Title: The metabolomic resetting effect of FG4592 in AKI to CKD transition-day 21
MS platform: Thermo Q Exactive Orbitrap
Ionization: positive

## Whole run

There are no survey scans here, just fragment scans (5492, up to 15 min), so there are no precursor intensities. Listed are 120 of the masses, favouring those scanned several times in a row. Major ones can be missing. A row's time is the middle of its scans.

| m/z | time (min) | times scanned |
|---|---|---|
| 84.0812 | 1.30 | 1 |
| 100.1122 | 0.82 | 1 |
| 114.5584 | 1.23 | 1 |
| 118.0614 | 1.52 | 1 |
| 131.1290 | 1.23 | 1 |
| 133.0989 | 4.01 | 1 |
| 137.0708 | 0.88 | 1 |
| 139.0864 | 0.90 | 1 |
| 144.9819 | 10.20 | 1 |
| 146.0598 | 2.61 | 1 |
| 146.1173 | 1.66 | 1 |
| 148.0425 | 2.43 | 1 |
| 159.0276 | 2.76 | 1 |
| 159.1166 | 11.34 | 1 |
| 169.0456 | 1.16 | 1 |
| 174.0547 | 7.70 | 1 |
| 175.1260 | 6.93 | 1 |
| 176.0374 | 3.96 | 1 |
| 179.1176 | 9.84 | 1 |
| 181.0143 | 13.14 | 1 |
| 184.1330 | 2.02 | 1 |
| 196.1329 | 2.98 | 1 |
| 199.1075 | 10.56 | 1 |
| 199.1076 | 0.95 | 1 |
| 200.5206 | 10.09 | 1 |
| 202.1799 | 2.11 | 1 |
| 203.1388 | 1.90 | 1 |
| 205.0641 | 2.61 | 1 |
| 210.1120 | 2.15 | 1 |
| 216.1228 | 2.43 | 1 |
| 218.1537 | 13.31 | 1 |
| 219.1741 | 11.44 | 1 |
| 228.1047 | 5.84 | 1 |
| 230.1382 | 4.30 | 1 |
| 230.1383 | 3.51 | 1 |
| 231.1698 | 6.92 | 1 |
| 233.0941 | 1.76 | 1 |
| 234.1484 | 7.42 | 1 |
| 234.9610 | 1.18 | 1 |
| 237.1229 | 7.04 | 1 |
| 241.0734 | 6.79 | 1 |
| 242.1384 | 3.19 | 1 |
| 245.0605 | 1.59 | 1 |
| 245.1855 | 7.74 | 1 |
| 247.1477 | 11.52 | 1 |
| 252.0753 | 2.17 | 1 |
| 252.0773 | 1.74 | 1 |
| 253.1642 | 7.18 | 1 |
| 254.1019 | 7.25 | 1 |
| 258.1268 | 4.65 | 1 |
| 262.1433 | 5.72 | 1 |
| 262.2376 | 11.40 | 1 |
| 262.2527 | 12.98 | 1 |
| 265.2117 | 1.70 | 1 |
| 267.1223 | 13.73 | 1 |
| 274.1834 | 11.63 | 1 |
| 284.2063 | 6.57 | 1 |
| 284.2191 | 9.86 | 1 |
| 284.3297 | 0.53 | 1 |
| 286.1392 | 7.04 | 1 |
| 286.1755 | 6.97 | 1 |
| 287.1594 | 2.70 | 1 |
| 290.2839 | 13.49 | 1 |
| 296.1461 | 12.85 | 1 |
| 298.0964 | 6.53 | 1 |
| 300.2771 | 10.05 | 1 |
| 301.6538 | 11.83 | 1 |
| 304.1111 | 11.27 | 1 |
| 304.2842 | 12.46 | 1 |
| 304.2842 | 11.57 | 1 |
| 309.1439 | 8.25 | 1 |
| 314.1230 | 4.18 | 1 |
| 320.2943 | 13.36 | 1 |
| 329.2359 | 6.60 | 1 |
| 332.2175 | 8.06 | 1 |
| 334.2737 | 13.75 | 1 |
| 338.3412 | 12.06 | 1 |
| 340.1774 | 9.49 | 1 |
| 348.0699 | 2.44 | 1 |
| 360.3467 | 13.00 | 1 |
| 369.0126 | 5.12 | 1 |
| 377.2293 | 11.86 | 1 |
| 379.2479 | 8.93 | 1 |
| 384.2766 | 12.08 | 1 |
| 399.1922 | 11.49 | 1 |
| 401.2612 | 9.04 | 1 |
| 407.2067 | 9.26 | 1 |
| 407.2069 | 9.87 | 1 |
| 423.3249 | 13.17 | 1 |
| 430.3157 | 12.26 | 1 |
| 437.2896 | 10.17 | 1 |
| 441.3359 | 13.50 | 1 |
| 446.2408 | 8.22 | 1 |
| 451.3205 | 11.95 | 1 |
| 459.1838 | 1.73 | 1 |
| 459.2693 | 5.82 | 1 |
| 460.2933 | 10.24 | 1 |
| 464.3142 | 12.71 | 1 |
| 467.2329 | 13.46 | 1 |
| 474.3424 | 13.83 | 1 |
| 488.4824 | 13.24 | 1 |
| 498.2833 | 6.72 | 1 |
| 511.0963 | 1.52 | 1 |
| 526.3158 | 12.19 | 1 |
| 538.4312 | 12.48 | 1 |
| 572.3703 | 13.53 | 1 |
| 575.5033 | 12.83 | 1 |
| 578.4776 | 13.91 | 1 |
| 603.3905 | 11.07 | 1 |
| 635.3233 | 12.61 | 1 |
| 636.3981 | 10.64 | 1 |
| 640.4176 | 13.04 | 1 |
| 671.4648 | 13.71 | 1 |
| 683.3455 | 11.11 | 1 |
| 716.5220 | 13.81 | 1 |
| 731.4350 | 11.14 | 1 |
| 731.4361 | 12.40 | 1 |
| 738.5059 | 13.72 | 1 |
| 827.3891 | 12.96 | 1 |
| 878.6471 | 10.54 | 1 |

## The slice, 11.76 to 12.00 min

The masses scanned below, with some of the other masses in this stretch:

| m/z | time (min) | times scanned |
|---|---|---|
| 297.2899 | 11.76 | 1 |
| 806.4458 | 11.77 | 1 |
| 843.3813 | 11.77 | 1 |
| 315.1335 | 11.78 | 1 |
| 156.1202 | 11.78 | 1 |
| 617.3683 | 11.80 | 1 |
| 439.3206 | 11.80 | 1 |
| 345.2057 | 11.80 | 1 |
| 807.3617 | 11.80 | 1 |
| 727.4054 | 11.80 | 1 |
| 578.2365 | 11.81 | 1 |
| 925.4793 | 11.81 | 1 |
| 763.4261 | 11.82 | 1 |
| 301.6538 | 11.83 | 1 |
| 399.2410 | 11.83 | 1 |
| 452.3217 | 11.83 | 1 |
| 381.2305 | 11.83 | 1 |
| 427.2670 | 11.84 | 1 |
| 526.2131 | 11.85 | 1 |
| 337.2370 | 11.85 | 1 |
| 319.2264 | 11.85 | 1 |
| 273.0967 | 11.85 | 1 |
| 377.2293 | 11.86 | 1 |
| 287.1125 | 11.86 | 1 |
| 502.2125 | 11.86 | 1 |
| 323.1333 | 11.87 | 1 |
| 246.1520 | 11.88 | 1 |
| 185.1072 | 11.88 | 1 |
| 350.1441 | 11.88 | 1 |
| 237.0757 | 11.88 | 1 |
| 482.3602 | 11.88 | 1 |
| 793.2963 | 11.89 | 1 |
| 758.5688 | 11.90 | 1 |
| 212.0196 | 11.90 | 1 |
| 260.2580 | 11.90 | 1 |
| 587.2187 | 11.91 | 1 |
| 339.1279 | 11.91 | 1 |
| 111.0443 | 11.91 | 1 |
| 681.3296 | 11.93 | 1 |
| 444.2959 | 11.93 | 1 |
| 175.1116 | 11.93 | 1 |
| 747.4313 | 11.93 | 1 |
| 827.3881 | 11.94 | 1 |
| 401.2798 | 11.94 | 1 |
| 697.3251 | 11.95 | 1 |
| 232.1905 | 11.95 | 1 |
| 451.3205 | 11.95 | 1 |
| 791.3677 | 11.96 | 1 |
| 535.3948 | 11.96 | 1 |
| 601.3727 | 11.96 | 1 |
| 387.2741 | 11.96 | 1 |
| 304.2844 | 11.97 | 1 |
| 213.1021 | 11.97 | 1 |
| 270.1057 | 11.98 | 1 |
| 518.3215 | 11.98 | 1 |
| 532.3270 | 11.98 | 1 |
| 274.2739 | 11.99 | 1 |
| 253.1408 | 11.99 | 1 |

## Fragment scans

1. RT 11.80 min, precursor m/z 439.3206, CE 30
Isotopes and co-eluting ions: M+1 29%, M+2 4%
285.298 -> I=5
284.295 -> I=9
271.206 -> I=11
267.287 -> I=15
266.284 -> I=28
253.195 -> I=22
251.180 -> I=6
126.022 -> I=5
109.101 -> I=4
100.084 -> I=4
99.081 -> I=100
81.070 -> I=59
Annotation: Best ion formula, uncertain: C29H43O3+. Estimated probability 0.57.

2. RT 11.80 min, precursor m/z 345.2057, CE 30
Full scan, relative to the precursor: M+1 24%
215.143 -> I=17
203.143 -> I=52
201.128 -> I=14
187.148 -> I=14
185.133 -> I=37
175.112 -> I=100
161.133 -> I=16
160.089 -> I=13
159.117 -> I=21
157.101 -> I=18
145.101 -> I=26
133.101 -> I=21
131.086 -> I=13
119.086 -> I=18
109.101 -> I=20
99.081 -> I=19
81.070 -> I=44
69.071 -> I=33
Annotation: Composition C21H29O4+; not identified further. Estimated probability 1.00.

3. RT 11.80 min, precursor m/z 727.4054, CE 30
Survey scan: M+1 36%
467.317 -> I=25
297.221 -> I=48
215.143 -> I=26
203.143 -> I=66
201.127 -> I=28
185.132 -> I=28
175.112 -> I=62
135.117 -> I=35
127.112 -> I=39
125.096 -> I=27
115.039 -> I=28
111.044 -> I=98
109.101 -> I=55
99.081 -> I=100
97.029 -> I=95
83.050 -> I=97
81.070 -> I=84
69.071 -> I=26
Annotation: Small ions: 111.044 C6H7O2+, 99.081 C6H11O+, 97.029 C5H5O2+, 83.050 C5H7O+, 81.070 C6H9+. Ranked ion formulas (unconfirmed): C41H59O11+, score 0.69. The first would be C41H58O11 as [M+H]+. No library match.

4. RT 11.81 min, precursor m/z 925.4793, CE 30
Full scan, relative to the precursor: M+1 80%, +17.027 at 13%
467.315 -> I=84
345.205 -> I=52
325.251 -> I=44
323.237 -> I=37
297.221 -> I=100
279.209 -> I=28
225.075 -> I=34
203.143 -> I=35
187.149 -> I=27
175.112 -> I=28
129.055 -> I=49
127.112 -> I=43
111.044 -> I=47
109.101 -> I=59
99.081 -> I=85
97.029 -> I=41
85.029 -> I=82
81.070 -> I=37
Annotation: Small ions: 129.055 C6H9O3+, 111.044 C6H7O2+, 109.101 C8H13+, 99.081 C6H11O+, 85.029 C4H5O2+. No confident formula. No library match.

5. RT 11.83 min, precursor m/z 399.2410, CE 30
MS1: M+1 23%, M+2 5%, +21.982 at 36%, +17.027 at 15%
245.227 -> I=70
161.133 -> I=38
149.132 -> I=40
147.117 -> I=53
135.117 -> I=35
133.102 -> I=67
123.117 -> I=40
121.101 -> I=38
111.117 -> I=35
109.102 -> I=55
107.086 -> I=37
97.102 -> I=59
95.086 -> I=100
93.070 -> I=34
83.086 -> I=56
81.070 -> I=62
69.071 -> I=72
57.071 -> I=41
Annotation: Small ions: 133.102 C10H13+, 97.102 C7H13+, 95.086 C7H11+, 81.070 C6H9+, 69.071 C5H9+. No confident formula. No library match.

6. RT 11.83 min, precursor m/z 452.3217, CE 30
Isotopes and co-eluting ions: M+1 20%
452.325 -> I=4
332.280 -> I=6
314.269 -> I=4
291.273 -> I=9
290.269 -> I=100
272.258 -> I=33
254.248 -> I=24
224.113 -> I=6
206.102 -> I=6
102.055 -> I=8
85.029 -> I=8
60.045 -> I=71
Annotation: Mass differences fit C6H10O5 to 290.269, C6H12O6 to 272.258. A weak lead: HexSPB 16:0;O3, C22H45NO8, [M+H]+. Estimated probability 0.84.

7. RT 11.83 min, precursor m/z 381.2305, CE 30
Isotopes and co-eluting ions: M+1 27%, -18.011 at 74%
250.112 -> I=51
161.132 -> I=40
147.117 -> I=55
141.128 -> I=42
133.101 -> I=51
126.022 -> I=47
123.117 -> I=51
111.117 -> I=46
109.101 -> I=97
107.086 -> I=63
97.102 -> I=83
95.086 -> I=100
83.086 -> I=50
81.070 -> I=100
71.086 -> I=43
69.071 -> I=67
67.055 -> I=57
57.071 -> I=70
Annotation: Small ions: 109.101 C8H13+, 97.102 C7H13+, 95.086 C7H11+, 81.070 C6H9+, 69.071 C5H9+. Ranked ion formulas (unconfirmed): C18H37O6S+, score 0.16. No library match.

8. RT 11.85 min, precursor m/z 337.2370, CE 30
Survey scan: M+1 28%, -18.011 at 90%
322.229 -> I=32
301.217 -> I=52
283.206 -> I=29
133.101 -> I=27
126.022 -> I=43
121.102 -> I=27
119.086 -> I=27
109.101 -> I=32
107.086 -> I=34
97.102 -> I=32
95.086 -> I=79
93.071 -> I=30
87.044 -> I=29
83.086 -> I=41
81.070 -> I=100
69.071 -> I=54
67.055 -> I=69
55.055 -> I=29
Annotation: Composition C20H33O4+; not identified further. Estimated probability 1.00.

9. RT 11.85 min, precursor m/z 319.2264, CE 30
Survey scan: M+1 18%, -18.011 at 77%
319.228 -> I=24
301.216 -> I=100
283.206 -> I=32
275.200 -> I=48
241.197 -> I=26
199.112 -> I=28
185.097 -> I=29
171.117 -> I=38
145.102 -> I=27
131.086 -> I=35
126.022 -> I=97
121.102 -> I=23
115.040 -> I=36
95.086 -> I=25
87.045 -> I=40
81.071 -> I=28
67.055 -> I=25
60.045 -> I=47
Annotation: Composition C20H31O3+; not identified further. Estimated probability 1.00.

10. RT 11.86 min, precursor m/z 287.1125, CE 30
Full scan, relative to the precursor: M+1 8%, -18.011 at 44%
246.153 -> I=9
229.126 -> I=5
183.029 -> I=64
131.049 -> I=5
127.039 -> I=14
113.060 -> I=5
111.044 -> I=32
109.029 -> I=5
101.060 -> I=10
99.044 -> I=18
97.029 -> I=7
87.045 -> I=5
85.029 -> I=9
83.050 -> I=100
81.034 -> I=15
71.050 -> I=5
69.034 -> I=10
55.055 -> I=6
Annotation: Small ions: 127.039 C6H7O3+, 111.044 C6H7O2+, 99.044 C5H7O2+, 83.050 C5H7O+, 81.034 C5H5O+. Ranked ion formulas (unconfirmed): C13H19O7+, score 0.89. The first would be C13H18O7 as [M+H]+. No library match.

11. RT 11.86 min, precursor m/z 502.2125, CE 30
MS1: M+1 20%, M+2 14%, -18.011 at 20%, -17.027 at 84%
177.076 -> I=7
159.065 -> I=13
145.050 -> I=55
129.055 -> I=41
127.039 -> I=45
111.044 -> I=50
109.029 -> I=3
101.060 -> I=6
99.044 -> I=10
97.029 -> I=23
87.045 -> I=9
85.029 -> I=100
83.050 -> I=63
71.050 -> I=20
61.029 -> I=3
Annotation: Best ion formula, uncertain: C19H36NO14+. Estimated probability 0.88.

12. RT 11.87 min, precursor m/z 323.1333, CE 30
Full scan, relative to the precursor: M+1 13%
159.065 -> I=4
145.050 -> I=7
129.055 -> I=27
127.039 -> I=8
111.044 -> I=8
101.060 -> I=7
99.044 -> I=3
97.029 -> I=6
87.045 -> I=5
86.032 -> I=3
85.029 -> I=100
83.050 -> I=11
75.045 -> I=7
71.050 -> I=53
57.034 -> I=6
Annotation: Composition C13H23O9+; not identified further. Estimated probability 1.00.
Candidates for C13H24O10 [M+H-H2O]+, with the chance of each: methyl 2-O-fucopyranosyl-galactoside, COC1OC(CO)C(O)C(O)C1OC1OC(C)C(O)C(O)C1O, p=6%; COC1C(O)C(CO)OC(O)C1OC1OC(C)C(O)C(O)C1O, p=6%; not listed, p=88%

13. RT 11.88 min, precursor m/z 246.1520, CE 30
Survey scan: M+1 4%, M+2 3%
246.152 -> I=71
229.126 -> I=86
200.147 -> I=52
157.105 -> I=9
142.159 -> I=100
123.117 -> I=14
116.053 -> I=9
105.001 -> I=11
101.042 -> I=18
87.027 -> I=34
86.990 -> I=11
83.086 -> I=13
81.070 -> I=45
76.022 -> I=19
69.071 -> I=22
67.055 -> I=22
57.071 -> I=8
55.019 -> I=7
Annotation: Mass differences fit NH3 to 229.126, CH2O2 to 200.147. Likely 2-octyl-1,3-thiazolidine-4-carboxylic acid, CCCCCCCCC1NC(C(=O)O)CS1 (C12H23NO2S, [M+H]+). Estimated probability 0.70.
Candidates for C12H23NO2S [M+H]+, with the chance of each: 2-octyl-1,3-thiazolidine-4-carboxylic acid, CCCCCCCCC1NC(C(=O)O)CS1, p=70%; not listed, p=30%

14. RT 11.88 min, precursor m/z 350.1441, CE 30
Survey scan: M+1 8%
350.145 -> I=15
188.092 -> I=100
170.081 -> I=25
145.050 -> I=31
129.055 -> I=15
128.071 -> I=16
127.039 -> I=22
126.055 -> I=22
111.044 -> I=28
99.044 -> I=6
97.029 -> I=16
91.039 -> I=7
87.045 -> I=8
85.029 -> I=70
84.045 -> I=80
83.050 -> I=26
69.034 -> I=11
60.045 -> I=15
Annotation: Composition C14H24NO9+; not identified further. Estimated probability 1.00.

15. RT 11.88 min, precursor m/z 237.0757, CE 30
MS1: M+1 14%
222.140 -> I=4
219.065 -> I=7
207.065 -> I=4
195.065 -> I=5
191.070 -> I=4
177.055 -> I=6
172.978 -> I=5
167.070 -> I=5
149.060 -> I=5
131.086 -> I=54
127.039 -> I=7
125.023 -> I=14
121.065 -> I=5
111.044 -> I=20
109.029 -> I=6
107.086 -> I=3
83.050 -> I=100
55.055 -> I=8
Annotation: Composition C12H13O5+; not identified further. Estimated probability 0.99.

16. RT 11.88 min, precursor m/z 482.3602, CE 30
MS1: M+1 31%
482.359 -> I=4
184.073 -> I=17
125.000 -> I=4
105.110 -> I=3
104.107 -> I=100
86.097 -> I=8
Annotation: LPC O-16:0, C24H52NO6P, [M+H]+ (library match).

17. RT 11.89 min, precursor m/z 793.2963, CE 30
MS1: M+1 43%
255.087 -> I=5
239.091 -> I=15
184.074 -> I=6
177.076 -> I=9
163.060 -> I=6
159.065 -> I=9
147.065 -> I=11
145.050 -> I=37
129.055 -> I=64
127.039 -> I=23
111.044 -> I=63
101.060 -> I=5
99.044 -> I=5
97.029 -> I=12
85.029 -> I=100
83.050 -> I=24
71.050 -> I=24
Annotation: Small ions: 129.055 C6H9O3+, 111.044 C6H7O2+, 85.029 C4H5O2+, 83.050 C5H7O+, 71.050 C4H7O+. No confident formula. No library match.

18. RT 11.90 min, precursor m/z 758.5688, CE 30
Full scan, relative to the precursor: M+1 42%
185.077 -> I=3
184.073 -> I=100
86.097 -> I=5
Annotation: Level 3: PC 34:2 | C42H80NO8P | [M+H]+.

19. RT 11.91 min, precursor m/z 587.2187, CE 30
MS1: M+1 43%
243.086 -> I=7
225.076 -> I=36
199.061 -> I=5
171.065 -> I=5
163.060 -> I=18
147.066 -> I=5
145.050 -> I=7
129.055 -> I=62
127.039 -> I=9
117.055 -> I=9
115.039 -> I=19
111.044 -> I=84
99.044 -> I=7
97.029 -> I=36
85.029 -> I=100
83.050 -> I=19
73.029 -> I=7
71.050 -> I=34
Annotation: Best ion formula, uncertain: C23H39O17+. Estimated probability 0.67.

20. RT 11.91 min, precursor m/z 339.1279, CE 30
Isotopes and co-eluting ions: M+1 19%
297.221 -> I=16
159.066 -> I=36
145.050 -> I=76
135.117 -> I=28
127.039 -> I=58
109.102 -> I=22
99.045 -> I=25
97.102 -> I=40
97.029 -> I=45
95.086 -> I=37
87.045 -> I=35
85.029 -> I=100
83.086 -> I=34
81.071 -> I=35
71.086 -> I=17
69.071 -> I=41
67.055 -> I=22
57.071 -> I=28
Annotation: Mass differences fit C6H12O6 to 159.066. Best ion formula, uncertain: C13H23O10+. Estimated probability 0.59.

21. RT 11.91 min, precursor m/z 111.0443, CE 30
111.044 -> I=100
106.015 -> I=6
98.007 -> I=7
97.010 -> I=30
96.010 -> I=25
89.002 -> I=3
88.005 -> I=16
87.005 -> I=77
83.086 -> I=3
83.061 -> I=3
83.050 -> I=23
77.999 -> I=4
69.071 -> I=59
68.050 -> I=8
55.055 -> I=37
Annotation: Mass differences fit CO to 83.050. Best ion formula, uncertain: C6H7O2+. The call may need more than this one scan. Some main peaks are unassigned, so the spectrum may be mixed. The spectrum may be mixed.

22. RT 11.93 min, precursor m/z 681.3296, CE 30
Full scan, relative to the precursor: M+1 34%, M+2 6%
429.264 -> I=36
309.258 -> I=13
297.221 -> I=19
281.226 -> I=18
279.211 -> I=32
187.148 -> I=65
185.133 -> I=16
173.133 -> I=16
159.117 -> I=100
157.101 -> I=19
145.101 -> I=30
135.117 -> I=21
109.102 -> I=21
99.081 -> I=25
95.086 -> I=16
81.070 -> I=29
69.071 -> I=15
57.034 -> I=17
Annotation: Small ions: 159.117 C12H15+, 145.101 C11H13+, 109.102 C8H13+, 99.081 C6H11O+, 81.070 C6H9+. Ranked ion formulas (unconfirmed): C29H54NaO16+, score 0.58; C35H53O11S+, score 0.16. The first would be C29H54O16 as [M+Na]+. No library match.

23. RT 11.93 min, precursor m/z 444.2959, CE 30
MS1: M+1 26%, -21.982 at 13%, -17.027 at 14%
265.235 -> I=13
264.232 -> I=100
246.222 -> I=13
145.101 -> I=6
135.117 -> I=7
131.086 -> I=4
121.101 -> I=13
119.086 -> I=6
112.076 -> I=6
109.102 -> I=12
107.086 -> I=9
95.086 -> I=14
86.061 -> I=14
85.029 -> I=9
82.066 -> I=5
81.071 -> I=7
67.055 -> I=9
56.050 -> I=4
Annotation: Small ions: 121.101 C9H13+, 109.102 C8H13+, 95.086 C7H11+, 86.061 C4H8NO+, 85.029 C4H5O2+. Ranked ion formulas (unconfirmed): C23H42NO7+, score 0.55; C24H46NO2S2+, score 0.41. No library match.

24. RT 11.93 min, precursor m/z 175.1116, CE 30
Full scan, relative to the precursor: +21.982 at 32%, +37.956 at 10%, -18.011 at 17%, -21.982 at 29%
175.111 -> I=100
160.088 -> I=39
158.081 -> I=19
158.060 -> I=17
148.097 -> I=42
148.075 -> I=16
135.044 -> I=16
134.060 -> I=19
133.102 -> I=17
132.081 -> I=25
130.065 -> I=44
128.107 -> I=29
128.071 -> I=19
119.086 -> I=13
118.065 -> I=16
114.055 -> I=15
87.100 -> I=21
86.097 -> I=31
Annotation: Mass differences fit C2H2O to 133.102. Small ions: 133.102 C10H13+, 132.081 C9H10N+, 130.065 C9H8N+, 119.086 C9H11+, 118.065 C8H8N+. Often a marker: 130.065 (indole methylene); isomers are possible. No confident formula. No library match.

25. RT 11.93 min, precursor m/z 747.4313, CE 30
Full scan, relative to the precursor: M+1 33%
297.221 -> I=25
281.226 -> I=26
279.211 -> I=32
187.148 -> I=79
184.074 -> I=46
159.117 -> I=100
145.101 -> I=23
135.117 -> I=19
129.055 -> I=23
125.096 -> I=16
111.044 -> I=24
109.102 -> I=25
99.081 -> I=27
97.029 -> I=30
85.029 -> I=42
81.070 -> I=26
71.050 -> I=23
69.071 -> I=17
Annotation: Small ions: 159.117 C12H15+, 99.081 C6H11O+, 97.029 C5H5O2+, 85.029 C4H5O2+, 81.070 C6H9+. Ranked ion formulas (unconfirmed): C41H63O12+, score 0.58. The first would be C41H62O12 as [M+H]+. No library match. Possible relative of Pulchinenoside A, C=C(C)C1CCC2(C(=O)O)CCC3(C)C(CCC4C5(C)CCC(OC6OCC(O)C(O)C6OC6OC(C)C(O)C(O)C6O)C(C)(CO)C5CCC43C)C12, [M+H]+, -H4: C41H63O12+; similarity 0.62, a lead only.

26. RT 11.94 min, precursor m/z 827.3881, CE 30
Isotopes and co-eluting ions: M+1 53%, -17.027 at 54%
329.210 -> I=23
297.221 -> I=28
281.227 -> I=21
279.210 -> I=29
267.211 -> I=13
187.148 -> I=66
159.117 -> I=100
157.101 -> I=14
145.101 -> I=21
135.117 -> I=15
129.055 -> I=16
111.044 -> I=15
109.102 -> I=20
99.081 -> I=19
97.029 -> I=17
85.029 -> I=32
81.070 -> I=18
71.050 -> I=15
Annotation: Small ions: 159.117 C12H15+, 145.101 C11H13+, 109.102 C8H13+, 99.081 C6H11O+, 85.029 C4H5O2+. No confident formula. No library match.

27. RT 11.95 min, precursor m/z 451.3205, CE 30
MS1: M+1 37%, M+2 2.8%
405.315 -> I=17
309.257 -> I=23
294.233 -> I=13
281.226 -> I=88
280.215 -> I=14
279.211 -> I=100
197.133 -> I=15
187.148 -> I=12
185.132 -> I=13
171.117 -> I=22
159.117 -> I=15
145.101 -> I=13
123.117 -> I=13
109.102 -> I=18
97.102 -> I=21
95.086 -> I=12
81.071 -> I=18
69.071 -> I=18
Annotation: Best ion formula, uncertain: C30H43O3+. Estimated probability 0.86.

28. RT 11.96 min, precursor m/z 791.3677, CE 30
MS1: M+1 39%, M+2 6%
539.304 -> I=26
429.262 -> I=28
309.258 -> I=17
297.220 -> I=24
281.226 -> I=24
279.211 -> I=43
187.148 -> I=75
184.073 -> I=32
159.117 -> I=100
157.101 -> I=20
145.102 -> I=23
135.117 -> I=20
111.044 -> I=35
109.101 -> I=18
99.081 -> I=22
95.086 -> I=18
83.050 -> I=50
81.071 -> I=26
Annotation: Small ions: 159.117 C12H15+, 145.102 C11H13+, 111.044 C6H7O2+, 83.050 C5H7O+, 81.071 C6H9+. No confident formula. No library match.

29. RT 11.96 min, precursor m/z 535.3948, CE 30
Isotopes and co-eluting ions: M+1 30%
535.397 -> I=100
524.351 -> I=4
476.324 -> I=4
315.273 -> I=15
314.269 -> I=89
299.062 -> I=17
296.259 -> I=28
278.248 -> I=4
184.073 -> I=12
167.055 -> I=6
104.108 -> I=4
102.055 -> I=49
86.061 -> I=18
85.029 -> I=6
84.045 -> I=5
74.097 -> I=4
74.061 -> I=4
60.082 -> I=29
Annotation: Small ions: 102.055 C4H8NO2+, 86.061 C4H8NO+, 85.029 C4H5O2+, 84.045 C4H6NO+, 74.097 C4H12N+. No confident formula. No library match.

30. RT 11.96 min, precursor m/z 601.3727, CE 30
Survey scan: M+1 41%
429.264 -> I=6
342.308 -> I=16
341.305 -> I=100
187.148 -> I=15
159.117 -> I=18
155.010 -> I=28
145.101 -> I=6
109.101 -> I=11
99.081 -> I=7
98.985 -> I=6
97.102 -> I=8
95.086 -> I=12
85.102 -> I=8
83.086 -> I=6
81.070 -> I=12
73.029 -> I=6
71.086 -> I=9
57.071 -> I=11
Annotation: Small ions: 159.117 C12H15+, 109.101 C8H13+, 95.086 C7H11+, 81.070 C6H9+, 71.086 C5H11+. Ranked ion formulas (unconfirmed): C33H54NaO8+, score 0.10. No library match.

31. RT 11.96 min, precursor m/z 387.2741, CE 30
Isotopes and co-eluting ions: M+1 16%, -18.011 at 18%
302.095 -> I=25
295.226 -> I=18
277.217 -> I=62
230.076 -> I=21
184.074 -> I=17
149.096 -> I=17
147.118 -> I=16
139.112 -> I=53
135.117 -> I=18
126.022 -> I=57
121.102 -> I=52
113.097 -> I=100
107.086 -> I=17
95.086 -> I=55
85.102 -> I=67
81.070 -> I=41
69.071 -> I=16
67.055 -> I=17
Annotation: C21H39O6+; most likely C21H38O6 as [M+H]+. No structure assigned. Estimated probability 0.71.

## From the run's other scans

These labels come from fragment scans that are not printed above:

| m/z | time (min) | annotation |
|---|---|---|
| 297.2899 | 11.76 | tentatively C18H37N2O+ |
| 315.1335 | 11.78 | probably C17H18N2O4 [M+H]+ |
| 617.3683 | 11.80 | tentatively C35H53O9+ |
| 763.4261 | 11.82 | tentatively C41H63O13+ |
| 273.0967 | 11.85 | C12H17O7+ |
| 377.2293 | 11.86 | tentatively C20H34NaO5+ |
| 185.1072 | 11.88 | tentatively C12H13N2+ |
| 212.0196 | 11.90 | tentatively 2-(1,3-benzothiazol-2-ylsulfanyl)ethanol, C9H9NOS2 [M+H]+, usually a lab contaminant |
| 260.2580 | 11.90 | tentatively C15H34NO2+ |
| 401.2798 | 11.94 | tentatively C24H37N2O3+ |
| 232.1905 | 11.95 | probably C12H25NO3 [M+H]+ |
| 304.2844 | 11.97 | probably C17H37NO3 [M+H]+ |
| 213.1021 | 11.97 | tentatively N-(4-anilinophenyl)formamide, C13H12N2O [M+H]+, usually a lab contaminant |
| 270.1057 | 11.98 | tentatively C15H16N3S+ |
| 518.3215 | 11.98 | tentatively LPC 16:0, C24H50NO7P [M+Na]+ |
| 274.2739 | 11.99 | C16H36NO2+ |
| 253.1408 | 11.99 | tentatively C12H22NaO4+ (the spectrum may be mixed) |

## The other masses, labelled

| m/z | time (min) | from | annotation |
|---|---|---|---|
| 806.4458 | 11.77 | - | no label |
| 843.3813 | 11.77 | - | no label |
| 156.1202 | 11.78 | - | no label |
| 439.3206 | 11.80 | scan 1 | tentatively C29H43O3+ |
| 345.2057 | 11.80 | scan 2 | C21H29O4+ |
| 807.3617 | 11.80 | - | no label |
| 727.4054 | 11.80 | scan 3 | no label |
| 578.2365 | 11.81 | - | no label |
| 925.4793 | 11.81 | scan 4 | no label |
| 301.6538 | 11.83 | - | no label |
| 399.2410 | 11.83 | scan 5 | no label |
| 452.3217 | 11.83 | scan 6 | tentatively HexSPB 16:0;O3, C22H45NO8 [M+H]+ |
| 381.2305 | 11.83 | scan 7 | no label |
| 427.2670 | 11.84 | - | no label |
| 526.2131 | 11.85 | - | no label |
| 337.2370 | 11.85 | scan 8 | C20H33O4+ |
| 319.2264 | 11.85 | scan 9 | C20H31O3+ |
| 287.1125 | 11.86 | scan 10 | no label |
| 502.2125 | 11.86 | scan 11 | tentatively C19H36NO14+ |
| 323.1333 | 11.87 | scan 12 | C13H23O9+ |
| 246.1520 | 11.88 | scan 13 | likely 2-octyl-1,3-thiazolidine-4-carboxylic acid, C12H23NO2S [M+H]+ |
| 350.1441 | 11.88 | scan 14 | C14H24NO9+ |
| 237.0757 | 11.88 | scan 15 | C12H13O5+ |
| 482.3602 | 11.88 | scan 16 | putatively LPC O-16:0, C24H52NO6P [M+H]+ |
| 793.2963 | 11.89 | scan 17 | no label |
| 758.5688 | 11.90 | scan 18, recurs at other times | PC 34:2, C42H80NO8P [M+H]+ (perhaps background, or a peak's tail) |
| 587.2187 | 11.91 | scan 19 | tentatively C23H39O17+ |
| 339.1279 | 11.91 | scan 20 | tentatively C13H23O10+ |
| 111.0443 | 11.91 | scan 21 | tentatively C6H7O2+ (the spectrum may be mixed) |
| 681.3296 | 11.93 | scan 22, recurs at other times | no label (perhaps background, or a peak's tail) |
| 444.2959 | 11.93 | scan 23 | no label |
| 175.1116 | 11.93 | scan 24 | no label |
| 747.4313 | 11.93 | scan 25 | no label |
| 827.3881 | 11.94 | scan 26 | no label |
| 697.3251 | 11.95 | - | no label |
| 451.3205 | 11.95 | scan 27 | tentatively C30H43O3+ |
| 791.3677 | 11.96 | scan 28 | no label |
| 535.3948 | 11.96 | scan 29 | no label |
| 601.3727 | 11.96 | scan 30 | no label |
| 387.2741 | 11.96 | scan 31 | probably C21H38O6 [M+H]+ |
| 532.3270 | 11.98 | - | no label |